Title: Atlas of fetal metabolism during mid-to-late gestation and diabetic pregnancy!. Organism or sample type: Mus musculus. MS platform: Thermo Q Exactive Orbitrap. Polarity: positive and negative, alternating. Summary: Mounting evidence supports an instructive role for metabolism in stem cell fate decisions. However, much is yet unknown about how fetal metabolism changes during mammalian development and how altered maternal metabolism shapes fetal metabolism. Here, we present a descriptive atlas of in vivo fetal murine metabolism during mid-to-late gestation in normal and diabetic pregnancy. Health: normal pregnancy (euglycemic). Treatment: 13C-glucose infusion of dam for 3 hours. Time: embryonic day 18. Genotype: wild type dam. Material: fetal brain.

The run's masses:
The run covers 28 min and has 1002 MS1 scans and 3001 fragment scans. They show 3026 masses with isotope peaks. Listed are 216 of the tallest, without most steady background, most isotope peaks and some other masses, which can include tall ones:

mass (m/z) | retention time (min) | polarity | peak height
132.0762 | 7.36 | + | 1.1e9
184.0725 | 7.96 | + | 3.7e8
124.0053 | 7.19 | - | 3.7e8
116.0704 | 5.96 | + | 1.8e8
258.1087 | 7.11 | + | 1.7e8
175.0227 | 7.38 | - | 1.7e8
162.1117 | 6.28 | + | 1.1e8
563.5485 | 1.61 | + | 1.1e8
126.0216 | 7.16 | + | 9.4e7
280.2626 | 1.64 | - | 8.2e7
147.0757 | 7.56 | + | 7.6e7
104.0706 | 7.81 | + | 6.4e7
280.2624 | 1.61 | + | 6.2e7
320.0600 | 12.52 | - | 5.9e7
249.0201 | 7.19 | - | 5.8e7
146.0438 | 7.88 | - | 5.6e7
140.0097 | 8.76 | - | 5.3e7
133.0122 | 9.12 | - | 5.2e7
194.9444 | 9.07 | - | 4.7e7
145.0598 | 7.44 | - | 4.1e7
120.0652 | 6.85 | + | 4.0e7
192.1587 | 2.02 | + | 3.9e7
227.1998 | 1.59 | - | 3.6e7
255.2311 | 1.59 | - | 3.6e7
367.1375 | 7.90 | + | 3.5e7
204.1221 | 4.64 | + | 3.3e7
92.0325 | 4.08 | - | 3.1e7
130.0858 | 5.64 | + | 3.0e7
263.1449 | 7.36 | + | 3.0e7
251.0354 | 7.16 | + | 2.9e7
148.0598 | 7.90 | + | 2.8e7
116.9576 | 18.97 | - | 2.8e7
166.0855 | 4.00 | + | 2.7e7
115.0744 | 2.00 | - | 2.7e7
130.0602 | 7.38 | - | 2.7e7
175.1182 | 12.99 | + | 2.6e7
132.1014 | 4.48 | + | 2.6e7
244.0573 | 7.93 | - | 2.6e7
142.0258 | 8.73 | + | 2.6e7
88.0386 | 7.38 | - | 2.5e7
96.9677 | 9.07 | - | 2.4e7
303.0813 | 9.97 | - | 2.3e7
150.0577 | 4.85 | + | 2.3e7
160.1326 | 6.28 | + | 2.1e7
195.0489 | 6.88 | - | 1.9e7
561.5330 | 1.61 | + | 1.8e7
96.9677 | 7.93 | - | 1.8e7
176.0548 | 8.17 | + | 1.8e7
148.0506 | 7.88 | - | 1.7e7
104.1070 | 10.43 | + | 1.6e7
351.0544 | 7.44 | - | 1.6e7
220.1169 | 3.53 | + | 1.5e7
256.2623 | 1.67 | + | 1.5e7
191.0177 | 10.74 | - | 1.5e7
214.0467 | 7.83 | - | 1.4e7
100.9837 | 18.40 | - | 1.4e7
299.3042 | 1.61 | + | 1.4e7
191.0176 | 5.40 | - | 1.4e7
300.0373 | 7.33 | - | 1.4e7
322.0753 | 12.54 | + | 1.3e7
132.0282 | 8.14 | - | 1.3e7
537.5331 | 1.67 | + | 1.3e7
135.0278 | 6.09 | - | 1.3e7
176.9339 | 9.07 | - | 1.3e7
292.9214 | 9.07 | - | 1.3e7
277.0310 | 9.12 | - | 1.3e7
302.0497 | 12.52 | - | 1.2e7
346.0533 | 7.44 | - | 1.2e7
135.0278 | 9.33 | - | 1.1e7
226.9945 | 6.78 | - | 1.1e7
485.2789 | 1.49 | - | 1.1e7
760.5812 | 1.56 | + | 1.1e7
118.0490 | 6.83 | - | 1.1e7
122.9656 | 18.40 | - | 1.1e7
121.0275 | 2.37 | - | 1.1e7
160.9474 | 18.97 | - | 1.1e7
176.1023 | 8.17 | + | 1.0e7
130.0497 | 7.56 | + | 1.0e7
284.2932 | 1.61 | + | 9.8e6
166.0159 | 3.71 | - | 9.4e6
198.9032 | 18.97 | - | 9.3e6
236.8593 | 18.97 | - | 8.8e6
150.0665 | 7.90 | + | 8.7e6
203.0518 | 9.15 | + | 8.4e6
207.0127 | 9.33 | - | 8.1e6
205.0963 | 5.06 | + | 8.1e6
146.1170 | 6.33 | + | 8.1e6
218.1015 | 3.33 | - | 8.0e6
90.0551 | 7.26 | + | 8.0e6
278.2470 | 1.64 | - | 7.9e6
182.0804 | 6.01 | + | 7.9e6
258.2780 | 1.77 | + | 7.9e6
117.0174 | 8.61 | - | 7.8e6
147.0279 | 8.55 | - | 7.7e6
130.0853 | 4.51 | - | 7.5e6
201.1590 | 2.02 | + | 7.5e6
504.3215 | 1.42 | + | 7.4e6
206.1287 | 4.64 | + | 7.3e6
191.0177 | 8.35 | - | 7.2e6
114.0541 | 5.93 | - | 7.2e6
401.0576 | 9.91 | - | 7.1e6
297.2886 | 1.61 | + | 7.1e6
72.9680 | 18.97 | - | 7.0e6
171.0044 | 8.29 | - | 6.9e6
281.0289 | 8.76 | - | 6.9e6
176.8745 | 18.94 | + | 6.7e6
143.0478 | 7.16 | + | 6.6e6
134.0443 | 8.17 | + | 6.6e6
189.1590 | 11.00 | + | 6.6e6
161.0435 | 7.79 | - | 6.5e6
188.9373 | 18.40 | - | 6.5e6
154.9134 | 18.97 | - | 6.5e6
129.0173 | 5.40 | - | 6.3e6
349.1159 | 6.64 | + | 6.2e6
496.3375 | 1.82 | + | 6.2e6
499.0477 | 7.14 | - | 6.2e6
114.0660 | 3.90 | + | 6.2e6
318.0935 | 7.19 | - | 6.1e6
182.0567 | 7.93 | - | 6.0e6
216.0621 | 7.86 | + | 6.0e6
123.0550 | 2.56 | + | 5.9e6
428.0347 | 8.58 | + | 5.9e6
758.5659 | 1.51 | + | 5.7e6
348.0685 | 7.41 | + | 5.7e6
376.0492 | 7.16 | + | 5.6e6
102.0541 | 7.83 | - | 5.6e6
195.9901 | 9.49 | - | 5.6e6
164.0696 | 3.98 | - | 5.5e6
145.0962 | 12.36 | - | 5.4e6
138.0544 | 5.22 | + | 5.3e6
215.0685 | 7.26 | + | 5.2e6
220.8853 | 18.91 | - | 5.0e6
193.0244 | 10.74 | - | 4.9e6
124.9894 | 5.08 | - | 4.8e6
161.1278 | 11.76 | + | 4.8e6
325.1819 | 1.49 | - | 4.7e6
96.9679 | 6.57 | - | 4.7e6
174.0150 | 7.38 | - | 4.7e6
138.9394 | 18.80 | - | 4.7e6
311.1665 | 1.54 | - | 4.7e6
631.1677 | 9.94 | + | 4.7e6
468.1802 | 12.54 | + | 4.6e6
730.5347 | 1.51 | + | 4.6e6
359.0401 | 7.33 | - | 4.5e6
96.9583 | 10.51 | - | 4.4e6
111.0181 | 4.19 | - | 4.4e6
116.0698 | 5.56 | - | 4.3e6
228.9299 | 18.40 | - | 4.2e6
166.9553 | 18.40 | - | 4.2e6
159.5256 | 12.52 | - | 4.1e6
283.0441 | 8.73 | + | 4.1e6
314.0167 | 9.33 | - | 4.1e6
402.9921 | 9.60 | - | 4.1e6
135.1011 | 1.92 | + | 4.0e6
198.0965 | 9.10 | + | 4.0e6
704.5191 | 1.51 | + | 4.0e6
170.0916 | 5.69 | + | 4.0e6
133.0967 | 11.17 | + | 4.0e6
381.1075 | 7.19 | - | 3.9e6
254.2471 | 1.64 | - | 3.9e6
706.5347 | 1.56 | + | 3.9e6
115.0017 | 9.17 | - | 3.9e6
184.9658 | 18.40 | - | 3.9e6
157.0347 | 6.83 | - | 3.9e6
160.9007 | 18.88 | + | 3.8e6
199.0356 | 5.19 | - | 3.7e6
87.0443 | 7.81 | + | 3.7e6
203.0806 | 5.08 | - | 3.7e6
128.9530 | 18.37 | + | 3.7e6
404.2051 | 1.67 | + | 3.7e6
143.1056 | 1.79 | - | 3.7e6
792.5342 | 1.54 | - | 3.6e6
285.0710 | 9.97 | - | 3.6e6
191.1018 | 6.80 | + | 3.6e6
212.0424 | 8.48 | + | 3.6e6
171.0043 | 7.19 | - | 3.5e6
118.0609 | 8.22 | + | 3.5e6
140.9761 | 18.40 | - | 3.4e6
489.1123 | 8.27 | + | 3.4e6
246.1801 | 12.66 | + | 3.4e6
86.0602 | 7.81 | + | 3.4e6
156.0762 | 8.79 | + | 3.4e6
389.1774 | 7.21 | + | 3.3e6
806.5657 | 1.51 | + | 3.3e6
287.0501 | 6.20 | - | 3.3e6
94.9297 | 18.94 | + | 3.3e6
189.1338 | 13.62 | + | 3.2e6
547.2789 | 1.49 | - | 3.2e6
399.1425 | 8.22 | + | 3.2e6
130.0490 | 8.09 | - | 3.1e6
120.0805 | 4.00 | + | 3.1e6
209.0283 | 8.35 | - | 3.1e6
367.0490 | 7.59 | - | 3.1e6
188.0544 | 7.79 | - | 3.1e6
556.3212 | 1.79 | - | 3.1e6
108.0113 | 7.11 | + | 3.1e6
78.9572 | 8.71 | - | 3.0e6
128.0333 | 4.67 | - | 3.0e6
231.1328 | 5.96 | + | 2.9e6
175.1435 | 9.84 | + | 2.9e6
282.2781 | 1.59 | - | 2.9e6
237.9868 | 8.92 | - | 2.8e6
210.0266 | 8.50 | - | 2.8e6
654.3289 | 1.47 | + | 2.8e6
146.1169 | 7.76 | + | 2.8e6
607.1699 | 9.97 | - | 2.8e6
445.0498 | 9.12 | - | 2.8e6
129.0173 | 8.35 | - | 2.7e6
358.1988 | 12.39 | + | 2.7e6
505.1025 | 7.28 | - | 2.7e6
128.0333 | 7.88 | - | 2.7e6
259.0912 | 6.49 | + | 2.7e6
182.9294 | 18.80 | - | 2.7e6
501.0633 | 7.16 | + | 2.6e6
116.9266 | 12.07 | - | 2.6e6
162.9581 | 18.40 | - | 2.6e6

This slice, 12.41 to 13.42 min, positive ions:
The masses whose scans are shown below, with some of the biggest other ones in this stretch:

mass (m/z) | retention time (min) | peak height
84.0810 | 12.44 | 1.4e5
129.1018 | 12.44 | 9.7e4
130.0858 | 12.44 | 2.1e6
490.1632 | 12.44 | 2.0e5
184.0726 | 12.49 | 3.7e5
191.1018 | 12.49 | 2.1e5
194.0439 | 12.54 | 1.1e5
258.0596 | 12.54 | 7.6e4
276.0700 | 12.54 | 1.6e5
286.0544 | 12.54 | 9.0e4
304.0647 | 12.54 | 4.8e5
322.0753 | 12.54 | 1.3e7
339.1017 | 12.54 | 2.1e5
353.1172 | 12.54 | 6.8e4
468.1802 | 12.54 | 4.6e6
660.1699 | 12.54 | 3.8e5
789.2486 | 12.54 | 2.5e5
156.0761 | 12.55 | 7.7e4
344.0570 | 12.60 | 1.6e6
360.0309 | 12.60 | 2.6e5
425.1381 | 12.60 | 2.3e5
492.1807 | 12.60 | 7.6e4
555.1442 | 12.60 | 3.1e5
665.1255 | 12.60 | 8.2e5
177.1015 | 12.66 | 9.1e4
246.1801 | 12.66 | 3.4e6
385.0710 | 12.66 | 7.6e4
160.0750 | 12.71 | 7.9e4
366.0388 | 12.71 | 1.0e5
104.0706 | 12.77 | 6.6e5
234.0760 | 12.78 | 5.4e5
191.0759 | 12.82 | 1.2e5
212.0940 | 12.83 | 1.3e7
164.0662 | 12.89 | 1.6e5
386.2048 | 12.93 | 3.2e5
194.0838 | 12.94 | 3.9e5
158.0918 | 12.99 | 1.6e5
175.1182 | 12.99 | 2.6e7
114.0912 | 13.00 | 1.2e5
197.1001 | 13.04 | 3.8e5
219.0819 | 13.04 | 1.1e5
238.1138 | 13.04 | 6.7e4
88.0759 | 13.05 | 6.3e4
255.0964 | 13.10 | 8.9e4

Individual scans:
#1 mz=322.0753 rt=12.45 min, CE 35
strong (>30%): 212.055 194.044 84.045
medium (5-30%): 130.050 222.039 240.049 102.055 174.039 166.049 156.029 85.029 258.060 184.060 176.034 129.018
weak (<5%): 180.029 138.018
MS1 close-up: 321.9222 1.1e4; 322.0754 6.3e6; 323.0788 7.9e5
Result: C11H16NO10+; most likely C11H15NO10 as [M+H]+. No structure assigned. Likely class: Carboxylic acids and derivatives.
Annotated peaks: 258.060 C10H12NO7+ loss of CH2O2 + H2O | 240.049 C10H10NO6+ | 222.039 C10H8NO5+ | 212.055 C9H10NO5+ | 194.044 C9H8NO4+ | 184.060 C8H10NO4+ | 180.029 C8H6NO4+ | 176.034 C9H6NO3+ | 174.039 C6H8NO5+ | 166.049 C8H8NO3+ | 156.029 C6H6NO4+ | 138.018 C6H4NO3+ | 130.050 C5H8NO3+ | 129.018 C5H5O4+ | 102.055 C4H8NO2+ | 85.029 C4H5O2+ | 84.045 C4H6NO+

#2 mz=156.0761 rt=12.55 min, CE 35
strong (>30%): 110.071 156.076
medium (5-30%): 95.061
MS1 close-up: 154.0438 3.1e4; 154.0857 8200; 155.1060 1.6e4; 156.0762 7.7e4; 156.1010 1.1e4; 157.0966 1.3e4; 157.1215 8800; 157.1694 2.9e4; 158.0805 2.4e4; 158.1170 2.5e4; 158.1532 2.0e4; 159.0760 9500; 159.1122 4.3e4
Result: C6H10N3O2+; most likely C6H9N3O2 as [M+H]+. No structure assigned. Likely class: Carboxylic acids and derivatives.
Annotated peaks: 156.076 C6H10N3O2+ precursor | 110.071 C5H8N3+ loss of CH2O2 | 95.061 C5H7N2+ loss of CH3NO2
Possible structures for C6H9N3O2 [M+H]+ (probability): histidine, NC(Cc1c[nH]cn1)C(=O)O 48% | Cc1ncc(N)n1CC(=O)O (in silico) 3% | something else 49%

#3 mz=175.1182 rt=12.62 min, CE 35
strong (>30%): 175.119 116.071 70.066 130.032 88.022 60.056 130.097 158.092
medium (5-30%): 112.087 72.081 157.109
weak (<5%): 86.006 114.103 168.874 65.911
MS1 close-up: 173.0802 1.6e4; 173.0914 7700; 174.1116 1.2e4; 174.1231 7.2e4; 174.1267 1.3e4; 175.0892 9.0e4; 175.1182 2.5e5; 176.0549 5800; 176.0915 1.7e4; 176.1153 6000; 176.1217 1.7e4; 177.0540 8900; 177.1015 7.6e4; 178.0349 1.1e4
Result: Tentatively Arginine, NC(N)=NCCCC(N)C(=O)O (C6H14N4O2, [M+H]+). Likely class: Carboxylic acids and derivatives.
Annotated peaks: 175.119 C6H15N4O2+ precursor | 158.092 C6H12N3O2+ loss of NH3 | 157.109 C6H13N4O+ loss of H2O | 130.097 C5H12N3O+ loss of CH3NO | 116.071 C5H10NO2+ loss of CH5N3 | 114.103 C5H12N3+ loss of CH3NO2 | 112.087 C5H10N3+ loss of CH5NO2 | 72.081 C4H10N+ | 70.066 C4H8N+
Possible structures for C6H14N4O2 [M+H]+ (probability): Arginine, NC(N)=NCCCC(N)C(=O)O 69% | something else 31%

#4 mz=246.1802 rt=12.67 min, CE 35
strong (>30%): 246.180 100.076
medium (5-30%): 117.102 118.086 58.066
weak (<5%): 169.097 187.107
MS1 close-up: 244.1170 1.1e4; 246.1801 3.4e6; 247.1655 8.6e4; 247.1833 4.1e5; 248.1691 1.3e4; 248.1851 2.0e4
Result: C11H24N3O3+; most likely C11H24N3O3 as [M]+. No structure assigned. Likely class: Carboxylic acids and derivatives.
Annotated peaks: 246.180 C11H24N3O3+ precursor | 187.107 C8H15N2O3+ loss of C3H9N | 169.097 C8H13N2O2+ | 118.086 C5H12NO2+ | 117.102 C5H13N2O+ | 100.076 C5H10NO+ | 58.066 C3H8N+
Possible structures for C11H24N3O3 [M]+ (probability): C[N+](C)(C)CC(=O)NCCCCC(N)C(=O)O 22% | C[N+](C)(C)CC(=O)NC(CCCCN)C(=O)O (in silico) 12% | something else 66%

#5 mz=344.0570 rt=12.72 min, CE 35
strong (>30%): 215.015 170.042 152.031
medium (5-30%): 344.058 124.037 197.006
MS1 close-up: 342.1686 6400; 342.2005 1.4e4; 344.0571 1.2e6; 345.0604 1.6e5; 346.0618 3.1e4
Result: This mass peaks at the same time as that of scan 1, and the two masses fit one molecule, C11H15NO10, as [M+H]+ there and [M+Na]+ here. So this ion is probably C11H15NNaO10+.
Annotated peaks: 344.058 C11H15NNaO10+ precursor | 215.015 C6H8NaO7+ | 197.006 C6H6NaO6+ | 170.042 C5H9NNaO4+ | 152.031 C5H7NNaO3+ | 124.037 C4H7NNaO2+
Possible structures for C11H15NO10 [M+Na]+ (probability): O=C(O)CCC(NC(=O)CC(O)(CC(=O)O)C(=O)O)C(=O)O 16% | O=C(O)CCC(NC(=O)C(O)(CC(=O)O)CC(=O)O)C(=O)O 5% | NC(CCC(=O)OC(CC(=O)O)(CC(=O)O)C(=O)O)C(=O)O 5% | NC(CCC(=O)O)C(=O)OC(CC(=O)O)(CC(=O)O)C(=O)O 4% | something else 70%

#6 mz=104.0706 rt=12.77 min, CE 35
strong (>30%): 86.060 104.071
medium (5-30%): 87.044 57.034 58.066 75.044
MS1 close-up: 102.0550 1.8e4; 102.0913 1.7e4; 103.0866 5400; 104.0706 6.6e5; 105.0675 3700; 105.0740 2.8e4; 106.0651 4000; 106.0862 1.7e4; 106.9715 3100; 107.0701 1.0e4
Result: Tentatively 3-aminoisobutanoic acid, CC(CN)C(=O)O (C4H9NO2, [M+H]+).
Annotated peaks: 104.071 C4H10NO2+ precursor | 87.044 C4H7O2+ loss of NH3 | 86.060 C4H8NO+ loss of H2O | 75.044 C3H7O2+ loss of CH3N | 58.066 C3H8N+ loss of CH2O2 | 57.034 C3H5O+ loss of CH5NO
Possible structures for C4H9NO2 [M+H]+ (probability): 3-aminoisobutanoic acid, CC(CN)C(=O)O 62% | something else 38%

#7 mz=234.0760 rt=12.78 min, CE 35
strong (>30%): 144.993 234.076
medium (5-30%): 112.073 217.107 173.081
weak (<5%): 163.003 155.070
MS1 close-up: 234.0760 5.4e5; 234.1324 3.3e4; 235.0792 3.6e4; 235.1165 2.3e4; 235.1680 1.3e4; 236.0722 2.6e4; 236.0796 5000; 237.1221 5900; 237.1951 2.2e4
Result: Tentatively C[N+](C)(CCO)CCCS(=O)(=O)[O-] (C7H17NO4S, [M+Na]+). Likely class: Organic sulfonic acids and derivatives.
Annotated peaks: 234.076 C7H17NNaO4S+ precursor | 163.003 C3H8NaO4S+ loss of C4H9N | 144.993 C3H6NaO3S+ loss of C4H11NO | 112.073 C4H11NNaO+
Possible structures for C7H17NO4S [M+Na]+ (probability): C[N+](C)(CCO)CCCS(=O)(=O)[O-] 58% | something else 42%

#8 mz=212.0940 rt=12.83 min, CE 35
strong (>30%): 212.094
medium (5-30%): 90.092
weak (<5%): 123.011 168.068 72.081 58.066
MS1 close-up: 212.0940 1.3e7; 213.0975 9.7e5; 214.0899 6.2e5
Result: The ion is C7H18NO4S+.
Annotated peaks: 212.094 C7H18NO4S+ precursor | 168.068 C5H14NO3S+ loss of C2H4O | 123.011 C3H7O3S+ loss of C4H11NO | 90.092 C4H12NO+ | 72.081 C4H10N+ | 58.066 C3H8N+

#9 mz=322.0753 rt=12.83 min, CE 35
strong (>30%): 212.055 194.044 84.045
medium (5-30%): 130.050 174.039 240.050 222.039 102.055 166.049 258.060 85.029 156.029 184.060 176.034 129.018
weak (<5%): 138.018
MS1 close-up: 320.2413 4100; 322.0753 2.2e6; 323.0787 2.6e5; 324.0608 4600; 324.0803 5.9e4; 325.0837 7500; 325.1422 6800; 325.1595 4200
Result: C11H16NO10+; most likely C11H15NO10 as [M+H]+. No structure assigned. Likely class: Carboxylic acids and derivatives.
Annotated peaks: 258.060 C10H12NO7+ loss of CH2O2 + H2O | 240.050 C10H10NO6+ | 222.039 C10H8NO5+ | 212.055 C9H10NO5+ | 194.044 C9H8NO4+ | 184.060 C8H10NO4+ | 176.034 C9H6NO3+ | 174.039 C6H8NO5+ | 166.049 C8H8NO3+ | 156.029 C6H6NO4+ | 138.018 C6H4NO3+ | 130.050 C5H8NO3+ | 129.018 C5H5O4+ | 102.055 C4H8NO2+ | 85.029 C4H5O2+ | 84.045 C4H6NO+

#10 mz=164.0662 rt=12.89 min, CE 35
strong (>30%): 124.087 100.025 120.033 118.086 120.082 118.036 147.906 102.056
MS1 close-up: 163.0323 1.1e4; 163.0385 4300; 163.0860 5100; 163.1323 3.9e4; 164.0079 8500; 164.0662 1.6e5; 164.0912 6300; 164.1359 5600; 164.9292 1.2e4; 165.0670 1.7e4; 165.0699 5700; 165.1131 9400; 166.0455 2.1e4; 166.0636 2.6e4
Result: Reads as magnesium adduct ion (MgC6H10N3O+). A better scan would help confirm this.

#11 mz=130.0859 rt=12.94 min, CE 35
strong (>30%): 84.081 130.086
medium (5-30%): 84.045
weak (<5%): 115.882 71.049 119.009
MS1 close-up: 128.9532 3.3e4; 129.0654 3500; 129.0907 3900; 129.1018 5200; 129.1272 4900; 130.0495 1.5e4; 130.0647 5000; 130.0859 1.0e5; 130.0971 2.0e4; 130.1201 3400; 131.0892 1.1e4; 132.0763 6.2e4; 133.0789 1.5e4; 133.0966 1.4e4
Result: C6H12NO2+; most likely C6H11NO2 as [M+H]+. No structure assigned. Likely class: Carboxylic acids and derivatives.
Annotated peaks: 130.086 C6H12NO2+ precursor | 84.081 C5H10N+ loss of CH2O2 | 84.045 C4H6NO+ loss of C2H6O | 71.049 C4H7O+ loss of C2H5NO
Possible structures for C6H11NO2 [M+H]+ (probability): Pipecolic acid, O=C(O)C1CCCCN1 18% | cycloleucine, NC1(C(=O)O)CCCC1 5% | N-Methyl-L-proline, CN1CCCC1C(=O)O 4% | something else 73%

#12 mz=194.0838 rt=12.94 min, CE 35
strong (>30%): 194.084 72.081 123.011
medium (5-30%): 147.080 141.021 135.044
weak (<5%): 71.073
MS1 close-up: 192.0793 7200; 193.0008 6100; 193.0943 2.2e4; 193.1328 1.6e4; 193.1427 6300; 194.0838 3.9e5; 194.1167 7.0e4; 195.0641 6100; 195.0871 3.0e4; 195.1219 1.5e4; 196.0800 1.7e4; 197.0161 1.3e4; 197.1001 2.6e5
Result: Tentative composition C7H16NO3S+.
Annotated peaks: 194.084 C7H16NO3S+ precursor | 123.011 C3H7O3S+ loss of C4H9N | 72.081 C4H10N+

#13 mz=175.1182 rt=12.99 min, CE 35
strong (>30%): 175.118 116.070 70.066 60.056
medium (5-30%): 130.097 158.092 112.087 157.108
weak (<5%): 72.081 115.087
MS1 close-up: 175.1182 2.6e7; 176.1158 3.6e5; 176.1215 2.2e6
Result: Arginine, C6H14N4O2, [M+H]+, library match (level 2). SMILES N=C(N)NCCCC(N)C(=O)O.
Annotated peaks: 175.118 C6H15N4O2+ precursor | 158.092 C6H12N3O2+ loss of NH3 | 157.108 C6H13N4O+ loss of H2O | 130.097 C5H12N3O+ loss of CH3NO | 116.070 C5H10NO2+ (piece *CCCC(N)C(=O)O) | 115.087 C5H11N2O+ loss of CH4N2O | 112.087 C5H10N3+ loss of CH5NO2 | 72.081 C4H10N+ | 70.066 C4H8N+

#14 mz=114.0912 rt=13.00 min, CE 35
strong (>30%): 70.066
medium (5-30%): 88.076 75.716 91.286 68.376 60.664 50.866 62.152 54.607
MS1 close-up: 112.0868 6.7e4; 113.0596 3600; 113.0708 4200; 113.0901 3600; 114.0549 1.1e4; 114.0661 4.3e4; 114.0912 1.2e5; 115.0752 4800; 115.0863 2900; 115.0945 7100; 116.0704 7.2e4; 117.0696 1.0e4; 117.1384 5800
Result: C6H12NO+; most likely C6H11NO as [M+H]+. No structure assigned.
Annotated peaks: 88.076 C4H10NO+ loss of C2H2 | 70.066 C4H8N+ loss of C2H4O
Possible structures for C6H13NO2 [M+H-H2O]+ (probability): 4-(2-Hydroxyethyl)morpholine, OCCN1CCOCC1 17% | something else 83%

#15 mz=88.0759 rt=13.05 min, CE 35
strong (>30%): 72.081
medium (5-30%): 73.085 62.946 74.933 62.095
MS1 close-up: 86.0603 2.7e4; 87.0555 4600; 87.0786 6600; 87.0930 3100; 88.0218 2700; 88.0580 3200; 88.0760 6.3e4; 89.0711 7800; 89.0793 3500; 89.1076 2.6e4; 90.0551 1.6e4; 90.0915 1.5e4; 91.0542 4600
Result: Low-mass fragments fit 72.081 C4H10N+. Tentative formulas, best first: C4H10NO+ 0.09. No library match.

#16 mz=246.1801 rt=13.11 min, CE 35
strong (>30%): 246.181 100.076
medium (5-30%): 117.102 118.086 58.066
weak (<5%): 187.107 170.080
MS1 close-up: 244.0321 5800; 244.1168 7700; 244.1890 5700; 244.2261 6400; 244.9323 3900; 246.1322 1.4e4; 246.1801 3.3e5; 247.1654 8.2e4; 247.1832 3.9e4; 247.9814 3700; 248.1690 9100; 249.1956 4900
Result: C11H24N3O3+; most likely C11H24N3O3 as [M]+. No structure assigned.
Annotated peaks: 246.181 C11H24N3O3+ precursor | 187.107 C8H15N2O3+ loss of C3H9N | 118.086 C5H12NO2+ | 117.102 C5H13N2O+ | 100.076 C5H10NO+ | 58.066 C3H8N+
Possible structures for C11H24N3O3 [M]+ (probability): C[N+](C)(C)CC(=O)NCCCCC(N)C(=O)O 22% | C[N+](C)(C)CC(=O)NC(CCCCN)C(=O)O (in silico) 12% | something else 66%

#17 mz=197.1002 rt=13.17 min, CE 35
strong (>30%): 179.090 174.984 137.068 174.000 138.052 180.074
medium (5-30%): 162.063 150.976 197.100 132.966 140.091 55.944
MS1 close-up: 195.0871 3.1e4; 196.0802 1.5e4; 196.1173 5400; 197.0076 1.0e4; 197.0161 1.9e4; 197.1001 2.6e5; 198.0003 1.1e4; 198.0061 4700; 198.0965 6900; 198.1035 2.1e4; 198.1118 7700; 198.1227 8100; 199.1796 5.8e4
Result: Elutes with scan 13, and together they fit one molecule, C6H14N4O2, as [M+H]+ there and [M+Na]+ here. C6H14N4O2, seen as [M+Na]+; assigned to Arginine, NC(N)=NCCCC(N)C(=O)O. Likely class: Carboxylic acids and derivatives.
Annotated peaks: 197.100 C6H14N4NaO2+ precursor | 180.074 C6H11N3NaO2+ loss of NH3 | 179.090 C6H12N4NaO+ loss of H2O | 138.052 C5H9NNaO2+ loss of CH5N3 | 137.068 C5H10N2NaO+ loss of CH4N2O
Possible structures for C6H14N4O2 [M+Na]+ (probability): Arginine, NC(N)=NCCCC(N)C(=O)O 90% | something else 10%

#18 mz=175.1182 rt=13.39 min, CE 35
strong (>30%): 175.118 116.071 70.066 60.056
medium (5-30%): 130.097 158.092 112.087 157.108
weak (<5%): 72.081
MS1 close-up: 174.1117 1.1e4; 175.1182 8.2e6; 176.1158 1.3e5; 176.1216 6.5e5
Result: Arginine, C6H14N4O2, [M+H]+, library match (level 2). SMILES N=C(N)NCCCC(N)C(=O)O Regioisomers cannot be ruled out by MS2. Compound class: Organic acids and derivatives > Carboxylic acids and derivatives.
Annotated peaks: 175.118 C6H15N4O2+ precursor | 158.092 C6H12N3O2+ loss of NH3 | 157.108 C6H13N4O+ loss of H2O | 130.097 C5H12N3O+ loss of CH3NO | 116.071 C5H10NO2+ (piece *CCCC(N)C(=O)O) | 112.087 C5H10N3+ loss of CH5NO2 | 72.081 C4H10N+ | 70.066 C4H8N+

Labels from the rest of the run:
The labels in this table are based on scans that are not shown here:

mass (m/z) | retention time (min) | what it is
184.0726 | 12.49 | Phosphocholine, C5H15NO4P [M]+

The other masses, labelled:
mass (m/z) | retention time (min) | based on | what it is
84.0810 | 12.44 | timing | probably an in-source fragment of the molecule that gives 130.0858 (C6H11NO2)
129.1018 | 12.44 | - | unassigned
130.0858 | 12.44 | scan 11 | probably C6H11NO2 [M+H]+
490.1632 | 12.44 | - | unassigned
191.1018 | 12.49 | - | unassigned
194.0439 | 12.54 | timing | probably an in-source fragment of the molecule that gives 322.0753 (C11H15NO10)
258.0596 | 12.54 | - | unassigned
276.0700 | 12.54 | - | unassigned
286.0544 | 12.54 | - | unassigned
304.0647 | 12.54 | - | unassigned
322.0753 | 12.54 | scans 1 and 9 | probably C11H15NO10 [M+H]+
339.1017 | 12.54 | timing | probably [M+NH4]+ of the molecule that gives 322.0753 (C11H15NO10)
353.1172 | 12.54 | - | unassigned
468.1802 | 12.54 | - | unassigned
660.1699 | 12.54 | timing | probably [2M+NH4]+ of the molecule that gives 322.0753 (C11H15NO10)
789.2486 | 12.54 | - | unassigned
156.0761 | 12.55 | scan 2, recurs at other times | probably C6H9N3O2 [M+H]+ (perhaps background, or a peak's tail)
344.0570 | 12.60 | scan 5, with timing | probably [M+Na]+ of the molecule that gives 322.0753 (C11H15NO10)
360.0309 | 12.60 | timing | probably [M+K]+ of the molecule that gives 322.0753 (C11H15NO10)
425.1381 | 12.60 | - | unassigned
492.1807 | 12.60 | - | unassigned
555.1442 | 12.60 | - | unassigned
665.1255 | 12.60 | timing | probably [2M+Na]+ of the molecule that gives 322.0753 (C11H15NO10)
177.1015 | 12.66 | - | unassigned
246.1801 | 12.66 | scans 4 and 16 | probably C11H24N3O3 [M]+
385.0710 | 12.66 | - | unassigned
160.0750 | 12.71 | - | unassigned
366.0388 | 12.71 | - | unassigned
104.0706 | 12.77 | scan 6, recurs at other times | tentatively 3-aminoisobutanoic acid, C4H9NO2 [M+H]+ (perhaps background, or a peak's tail)
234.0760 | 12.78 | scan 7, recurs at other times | tentatively C[N+](C)(CCO)CCCS(=O)(=O)[O-], C7H17NO4S [M+Na]+, usually a lab contaminant (perhaps background, or a peak's tail)
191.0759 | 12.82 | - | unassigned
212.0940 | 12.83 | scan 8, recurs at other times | C7H18NO4S+ (perhaps background, or a peak's tail)
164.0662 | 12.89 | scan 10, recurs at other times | probably a magnesium adduct ion (perhaps background, or a peak's tail)
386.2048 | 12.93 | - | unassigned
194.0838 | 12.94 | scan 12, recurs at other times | tentatively C7H16NO3S+ (perhaps background, or a peak's tail)
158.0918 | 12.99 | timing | probably [M+H-NH3]+ of the molecule that gives 175.1182 (putatively Arginine)
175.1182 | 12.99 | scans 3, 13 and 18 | putatively Arginine, C6H14N4O2 [M+H]+
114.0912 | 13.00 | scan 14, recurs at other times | probably C6H11NO [M+H]+ (perhaps background, or a peak's tail)
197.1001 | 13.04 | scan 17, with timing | probably [M+Na]+ of the molecule that gives 175.1182 (putatively Arginine)
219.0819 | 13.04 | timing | probably [M+2Na-H]+ of the molecule that gives 175.1182 (putatively Arginine)
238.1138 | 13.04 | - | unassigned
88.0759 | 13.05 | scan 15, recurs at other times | unassigned (perhaps background, or a peak's tail)
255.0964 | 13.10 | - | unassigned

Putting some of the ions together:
- At 12.44 min, 2 masses probably come from one molecule, C6H11NO2: 130.0858 [M+H]+ and 84.0810 fragment.
- At 12.54 min, 7 masses probably come from one molecule, C11H15NO10: 322.0753 [M+H]+, 344.0570 [M+Na]+, 339.1017 [M+NH4]+, 360.0309 [M+K]+, 665.1255 [2M+Na]+, 660.1699 [2M+NH4]+ and 194.0439 fragment.
- At 12.99 min, 4 masses probably come from one molecule, putatively Arginine (C6H14N4O2): 175.1182 [M+H]+, 197.1001 [M+Na]+, 219.0819 [M+2Na-H]+ and 158.0918 [M+H-NH3]+.